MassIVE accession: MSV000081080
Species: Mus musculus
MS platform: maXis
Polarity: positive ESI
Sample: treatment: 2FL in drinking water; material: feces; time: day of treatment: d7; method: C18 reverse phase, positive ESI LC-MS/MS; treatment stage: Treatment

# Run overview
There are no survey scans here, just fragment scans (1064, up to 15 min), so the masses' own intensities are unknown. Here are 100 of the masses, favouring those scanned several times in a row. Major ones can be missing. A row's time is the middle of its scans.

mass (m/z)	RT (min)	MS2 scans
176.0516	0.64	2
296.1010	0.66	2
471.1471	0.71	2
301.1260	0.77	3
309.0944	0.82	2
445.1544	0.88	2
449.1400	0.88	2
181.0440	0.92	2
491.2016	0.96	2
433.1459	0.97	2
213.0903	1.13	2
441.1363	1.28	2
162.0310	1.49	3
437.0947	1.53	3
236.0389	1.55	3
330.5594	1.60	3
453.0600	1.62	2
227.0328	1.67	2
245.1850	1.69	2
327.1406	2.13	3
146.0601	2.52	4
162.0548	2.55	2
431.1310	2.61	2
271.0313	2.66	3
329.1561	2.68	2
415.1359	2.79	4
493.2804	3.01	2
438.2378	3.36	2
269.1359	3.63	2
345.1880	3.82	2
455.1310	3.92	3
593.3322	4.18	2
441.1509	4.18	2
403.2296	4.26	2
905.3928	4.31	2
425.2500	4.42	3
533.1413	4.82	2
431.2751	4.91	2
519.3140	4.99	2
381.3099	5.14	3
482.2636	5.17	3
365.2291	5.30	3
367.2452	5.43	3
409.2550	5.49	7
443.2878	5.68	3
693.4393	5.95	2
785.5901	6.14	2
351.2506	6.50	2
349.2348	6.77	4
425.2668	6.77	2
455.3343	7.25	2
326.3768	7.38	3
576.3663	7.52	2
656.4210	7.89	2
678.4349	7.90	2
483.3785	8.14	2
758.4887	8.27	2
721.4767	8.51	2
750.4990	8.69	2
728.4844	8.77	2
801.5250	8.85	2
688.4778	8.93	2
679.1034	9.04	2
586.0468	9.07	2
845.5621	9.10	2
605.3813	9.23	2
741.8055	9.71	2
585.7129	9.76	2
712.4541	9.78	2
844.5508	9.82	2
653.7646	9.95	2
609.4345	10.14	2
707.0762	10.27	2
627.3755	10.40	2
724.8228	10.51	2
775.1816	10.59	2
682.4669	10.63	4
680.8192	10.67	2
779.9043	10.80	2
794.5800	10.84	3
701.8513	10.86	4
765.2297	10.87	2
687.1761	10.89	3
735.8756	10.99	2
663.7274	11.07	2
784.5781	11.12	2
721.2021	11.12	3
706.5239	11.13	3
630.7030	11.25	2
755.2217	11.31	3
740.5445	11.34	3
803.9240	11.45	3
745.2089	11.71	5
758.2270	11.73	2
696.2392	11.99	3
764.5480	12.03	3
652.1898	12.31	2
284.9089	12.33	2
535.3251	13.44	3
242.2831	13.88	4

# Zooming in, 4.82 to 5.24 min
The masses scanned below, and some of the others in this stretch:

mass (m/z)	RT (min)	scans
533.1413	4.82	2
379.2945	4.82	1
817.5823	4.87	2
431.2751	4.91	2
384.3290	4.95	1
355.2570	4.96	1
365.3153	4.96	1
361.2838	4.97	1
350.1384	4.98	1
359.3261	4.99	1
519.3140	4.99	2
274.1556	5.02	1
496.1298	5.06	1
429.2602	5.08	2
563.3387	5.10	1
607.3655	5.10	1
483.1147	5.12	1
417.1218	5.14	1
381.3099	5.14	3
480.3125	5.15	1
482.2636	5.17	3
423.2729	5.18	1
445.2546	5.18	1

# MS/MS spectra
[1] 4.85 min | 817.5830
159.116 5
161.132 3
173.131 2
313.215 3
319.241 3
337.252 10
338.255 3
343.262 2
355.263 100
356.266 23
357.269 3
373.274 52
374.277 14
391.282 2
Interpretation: Composition C48H81O10+; not identified further.
Fragment ions:
  373.274: C24H37O3+
  355.263: C24H35O2+
  337.252: C24H33O+
  159.116: C12H15+

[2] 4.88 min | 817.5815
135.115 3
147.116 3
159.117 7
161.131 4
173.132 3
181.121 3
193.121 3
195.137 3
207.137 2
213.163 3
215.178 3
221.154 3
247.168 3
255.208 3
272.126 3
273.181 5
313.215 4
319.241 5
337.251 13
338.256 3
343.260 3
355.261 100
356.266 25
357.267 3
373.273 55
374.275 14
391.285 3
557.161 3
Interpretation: Composition C48H81O10+; not identified further. Class: Steroids and steroid derivatives.
Fragment ions:
  373.273: C24H37O3+
  355.261: C24H35O2+
  319.241: C24H31+
  159.117: C12H15+

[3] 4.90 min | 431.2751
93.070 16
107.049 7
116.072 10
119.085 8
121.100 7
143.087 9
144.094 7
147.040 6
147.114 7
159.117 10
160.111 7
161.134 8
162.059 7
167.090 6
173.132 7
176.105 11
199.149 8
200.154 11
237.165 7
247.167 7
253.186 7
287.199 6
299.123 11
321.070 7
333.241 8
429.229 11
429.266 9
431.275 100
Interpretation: Composition C24H40NaO5+; not identified further. A better scan would help confirm this.

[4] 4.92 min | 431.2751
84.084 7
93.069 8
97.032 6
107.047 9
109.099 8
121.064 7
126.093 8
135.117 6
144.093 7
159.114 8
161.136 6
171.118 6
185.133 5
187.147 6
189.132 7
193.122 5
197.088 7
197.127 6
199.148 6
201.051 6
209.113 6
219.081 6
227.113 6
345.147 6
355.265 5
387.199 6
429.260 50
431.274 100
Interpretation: Composition C24H40NaO5+; not identified further. A better scan would help confirm this.

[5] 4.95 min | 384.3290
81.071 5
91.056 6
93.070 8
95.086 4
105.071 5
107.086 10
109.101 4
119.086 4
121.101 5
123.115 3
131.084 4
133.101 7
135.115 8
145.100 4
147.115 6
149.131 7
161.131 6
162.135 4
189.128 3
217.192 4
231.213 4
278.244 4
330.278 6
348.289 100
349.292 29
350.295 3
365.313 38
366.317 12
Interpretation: Fragments with one fitting formula: 133.101 C10H13+, 107.086 C8H11+, 105.071 C8H9+, 93.070 C7H9+. Formula: undetermined. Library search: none.

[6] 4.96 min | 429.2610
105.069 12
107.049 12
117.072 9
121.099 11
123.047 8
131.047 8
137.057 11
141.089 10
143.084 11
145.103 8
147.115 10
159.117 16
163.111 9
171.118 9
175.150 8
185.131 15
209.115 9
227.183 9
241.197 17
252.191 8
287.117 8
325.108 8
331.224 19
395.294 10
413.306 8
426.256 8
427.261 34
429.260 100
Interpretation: Best ion formula, uncertain: C24H38NaO5+. A better scan would help confirm this.

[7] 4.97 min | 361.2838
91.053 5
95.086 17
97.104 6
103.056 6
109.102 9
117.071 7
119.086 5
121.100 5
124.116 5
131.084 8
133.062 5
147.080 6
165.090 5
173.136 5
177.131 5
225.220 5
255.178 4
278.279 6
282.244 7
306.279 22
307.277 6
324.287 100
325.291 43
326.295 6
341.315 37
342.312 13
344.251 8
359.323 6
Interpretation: Best ion formula, uncertain: C22H37N2O2+. A better scan would help confirm this. Much of the strong signal is not assigned to this ion.

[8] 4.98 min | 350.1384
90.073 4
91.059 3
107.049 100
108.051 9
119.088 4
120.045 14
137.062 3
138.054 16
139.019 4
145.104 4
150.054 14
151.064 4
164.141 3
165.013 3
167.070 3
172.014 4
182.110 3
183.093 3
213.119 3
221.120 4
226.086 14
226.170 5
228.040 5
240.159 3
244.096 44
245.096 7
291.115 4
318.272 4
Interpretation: Composition C21H20NO4+; not identified further. Class: Benzene and substituted derivatives.
Fragment ions:
  245.096: C18H13O+
  244.096: C14H14NO3+
  226.086: C14H12NO2+
  138.054: C7H8NO2+
  120.045: C7H6NO+
  107.049: C7H7O+

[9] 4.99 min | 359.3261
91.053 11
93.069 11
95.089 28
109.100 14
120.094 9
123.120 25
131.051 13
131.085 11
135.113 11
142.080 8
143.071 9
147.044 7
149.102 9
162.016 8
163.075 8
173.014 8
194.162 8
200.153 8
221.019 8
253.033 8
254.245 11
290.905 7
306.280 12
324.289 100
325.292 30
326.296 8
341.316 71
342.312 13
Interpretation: Best ion formula, uncertain: C20H43N2O3+.
Fragment ions:
  341.316: C20H41N2O2+
  324.289: C20H38NO2+
  306.280: C20H36NO+
  143.071: C7H11O3+
  135.113: C5H15N2O2+
  131.085: C10H11+
  109.100: C8H13+
  91.053: C7H7+

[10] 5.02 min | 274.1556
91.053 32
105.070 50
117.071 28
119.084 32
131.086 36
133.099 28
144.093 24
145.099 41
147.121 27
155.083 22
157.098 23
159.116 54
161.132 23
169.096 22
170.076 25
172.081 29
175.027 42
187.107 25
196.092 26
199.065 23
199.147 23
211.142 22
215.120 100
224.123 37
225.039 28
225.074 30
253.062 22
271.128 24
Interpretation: Fragments with one fitting formula: 161.132 C12H17+, 131.086 C10H11+, 105.070 C8H9+. Formula: undetermined. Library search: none.

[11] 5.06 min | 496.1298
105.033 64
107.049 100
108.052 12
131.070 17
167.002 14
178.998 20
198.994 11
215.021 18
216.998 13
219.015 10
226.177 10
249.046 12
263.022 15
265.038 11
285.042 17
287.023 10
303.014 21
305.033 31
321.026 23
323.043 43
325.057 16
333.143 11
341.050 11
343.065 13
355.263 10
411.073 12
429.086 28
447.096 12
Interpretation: Fragments with one fitting formula: 131.070 C6H11O3+, 107.049 C7H7O+. Formula: undetermined. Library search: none.

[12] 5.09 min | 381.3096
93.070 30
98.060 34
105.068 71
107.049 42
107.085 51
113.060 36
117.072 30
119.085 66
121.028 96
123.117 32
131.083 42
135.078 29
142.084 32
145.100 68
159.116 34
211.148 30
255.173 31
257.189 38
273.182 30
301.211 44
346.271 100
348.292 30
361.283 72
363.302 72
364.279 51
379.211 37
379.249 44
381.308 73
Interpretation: Best ion formula, uncertain: C22H41N2O3+. A better scan would help confirm this.

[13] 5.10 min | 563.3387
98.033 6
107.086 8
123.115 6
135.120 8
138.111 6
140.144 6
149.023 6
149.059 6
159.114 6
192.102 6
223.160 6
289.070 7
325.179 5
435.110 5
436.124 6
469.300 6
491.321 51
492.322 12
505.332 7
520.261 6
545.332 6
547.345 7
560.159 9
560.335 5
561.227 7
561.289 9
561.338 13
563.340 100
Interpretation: Best ion formula, uncertain: C27H48N4NaO7+. A better scan would help confirm this.

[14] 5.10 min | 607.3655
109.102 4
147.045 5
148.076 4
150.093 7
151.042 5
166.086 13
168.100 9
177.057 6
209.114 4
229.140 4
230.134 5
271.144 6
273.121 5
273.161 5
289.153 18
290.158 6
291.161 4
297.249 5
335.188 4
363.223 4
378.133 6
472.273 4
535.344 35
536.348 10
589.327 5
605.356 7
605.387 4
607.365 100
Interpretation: Fragments with one fitting formula: 109.102 C8H13+. Formula: undetermined. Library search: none.

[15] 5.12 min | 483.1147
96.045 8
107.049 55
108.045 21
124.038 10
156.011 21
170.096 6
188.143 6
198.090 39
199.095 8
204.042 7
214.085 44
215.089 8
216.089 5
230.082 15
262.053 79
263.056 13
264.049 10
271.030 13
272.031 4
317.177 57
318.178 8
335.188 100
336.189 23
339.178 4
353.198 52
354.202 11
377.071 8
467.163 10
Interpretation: Fragments with one fitting formula: 170.096 C12H12N+, 108.045 C6H6NO+, 107.049 C7H7O+, 96.045 C5H6NO+. Formula: undetermined. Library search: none.

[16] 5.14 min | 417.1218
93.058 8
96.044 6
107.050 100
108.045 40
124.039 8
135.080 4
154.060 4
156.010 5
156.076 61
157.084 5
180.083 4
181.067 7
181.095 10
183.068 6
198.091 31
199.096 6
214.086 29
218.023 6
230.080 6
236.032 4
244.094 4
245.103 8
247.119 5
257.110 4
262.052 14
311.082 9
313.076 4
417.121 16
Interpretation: Tentatively COc1cc(NS(=O)(=O)c2ccc(NCc3ccccc3O)cc2)nc(OC)n1 (C19H20N4O5S, [M+H]+). Class: Benzene and substituted derivatives.
Chance of each structure for C19H20N4O5S [M+H]+:
  0.53 COc1cc(NS(=O)(=O)c2ccc(NCc3ccccc3O)cc2)nc(OC)n1
  0.47 not listed
Fragment ions:
  417.121: precursor
  313.076: C15H13N4O2S+
  262.052: C13H12NO3S+
  257.110: C15H17N2S+
  247.119: C12H15N4O2+
  245.103: C12H13N4O2+
  156.076: C6H10N3O2+
  154.060: C6H8N3O2+
  124.039: C6H6NO2+
  108.045: C6H6NO+
  107.050: C7H7O+
  96.044: C5H6NO+

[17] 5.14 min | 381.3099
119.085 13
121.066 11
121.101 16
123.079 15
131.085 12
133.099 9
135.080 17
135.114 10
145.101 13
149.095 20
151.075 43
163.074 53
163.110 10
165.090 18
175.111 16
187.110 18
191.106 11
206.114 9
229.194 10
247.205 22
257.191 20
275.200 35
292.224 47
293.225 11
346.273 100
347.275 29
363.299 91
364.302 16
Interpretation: Best ion formula, uncertain: C22H41N2O3+.
Fragment ions:
  363.299: C22H39N2O2+
  346.273: C22H36NO2+
  247.205: C17H27O+
  191.106: C12H15O2+
  175.111: C12H15O+
  165.090: C10H13O2+
  163.074: C10H11O2+
  151.075: C9H11O2+
  149.095: C10H13O+
  145.101: C11H13+
  135.080: C9H11O+
  131.085: C10H11+
  121.101: C9H13+
  119.085: C9H11+

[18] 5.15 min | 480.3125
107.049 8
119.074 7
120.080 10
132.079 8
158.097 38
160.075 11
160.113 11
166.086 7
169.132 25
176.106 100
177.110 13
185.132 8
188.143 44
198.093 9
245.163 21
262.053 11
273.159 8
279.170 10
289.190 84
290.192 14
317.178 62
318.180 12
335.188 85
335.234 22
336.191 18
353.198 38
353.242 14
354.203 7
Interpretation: Best ion formula, uncertain: C27H46NO4S+. A better scan would help confirm this.

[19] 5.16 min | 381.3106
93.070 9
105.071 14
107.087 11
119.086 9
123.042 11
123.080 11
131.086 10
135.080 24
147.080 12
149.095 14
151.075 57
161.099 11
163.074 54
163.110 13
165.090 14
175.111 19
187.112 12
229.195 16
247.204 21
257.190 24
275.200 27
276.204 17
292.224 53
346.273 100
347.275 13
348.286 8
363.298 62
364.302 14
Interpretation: Best ion formula, uncertain: C22H41N2O3+. A better scan would help confirm this.

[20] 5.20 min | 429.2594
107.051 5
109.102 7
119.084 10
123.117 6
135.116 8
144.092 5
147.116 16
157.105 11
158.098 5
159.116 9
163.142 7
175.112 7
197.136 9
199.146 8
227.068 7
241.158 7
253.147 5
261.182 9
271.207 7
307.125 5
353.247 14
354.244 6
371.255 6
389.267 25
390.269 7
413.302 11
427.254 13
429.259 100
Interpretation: Likely formula C24H38O5 ([M+Na]+, ion C24H38NaO5+). Class: Steroids and steroid derivatives. A better scan would help confirm this.
Chance of each structure for C24H38O5 [M+Na]+:
  0.06 6alpha,7alpha-Dihydroxy-3-oxo-5beta-cholan-24-oic Acid, CC(CCC(=O)O)C1CCC2C3C(O)C(O)C4CC(=O)CCC4(C)C3CCC12C
  0.06 2beta,3beta-Dihydroxy-6-oxo-5alpha-cholan-24-oic Acid, CC(CCC(=O)O)C1CCC2C3CC(=O)C4CC(O)C(O)CC4(C)C3CCC12C
  0.03 CC(CCC(=O)O)C1CCC2C3C(=CC(O)C12C)C1(C)CCC(O)CC1CC3O
  0.85 not listed
Fragment ions:
  371.255: C22H36NaO3+
  353.247: C24H33O2+
  261.182: C15H26NaO2+
  241.158: C17H21O+
  227.068: C12H12NaO3+
  175.112: C12H15O+
  159.116: C12H15+
  147.116: C11H15+
  135.116: C10H15+
  123.117: C9H15+
  109.102: C8H13+

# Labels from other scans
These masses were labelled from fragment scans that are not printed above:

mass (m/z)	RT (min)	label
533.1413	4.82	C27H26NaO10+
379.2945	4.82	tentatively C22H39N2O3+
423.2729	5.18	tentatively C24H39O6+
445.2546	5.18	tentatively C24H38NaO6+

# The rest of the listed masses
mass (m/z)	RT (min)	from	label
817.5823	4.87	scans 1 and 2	C48H81O10+
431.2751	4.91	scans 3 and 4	probably C24H40NaO5+
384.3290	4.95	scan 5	unassigned
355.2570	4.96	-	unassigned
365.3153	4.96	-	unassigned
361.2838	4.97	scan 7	tentatively C22H37N2O2+ (the spectrum may be mixed)
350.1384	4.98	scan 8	C21H20NO4+
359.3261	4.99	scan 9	tentatively C20H43N2O3+
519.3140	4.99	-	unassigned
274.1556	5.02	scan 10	unassigned
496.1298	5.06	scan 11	unassigned
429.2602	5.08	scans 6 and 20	probably C24H38O5 [M+Na]+
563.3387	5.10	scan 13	tentatively C27H48N4NaO7+
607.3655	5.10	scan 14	unassigned
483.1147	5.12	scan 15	unassigned
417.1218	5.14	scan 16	tentatively COc1cc(NS(=O)(=O)c2ccc(NCc3ccccc3O)cc2)nc(OC)n1, C19H20N4O5S [M+H]+
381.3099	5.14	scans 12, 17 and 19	tentatively C22H41N2O3+
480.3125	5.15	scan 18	tentatively C27H46NO4S+
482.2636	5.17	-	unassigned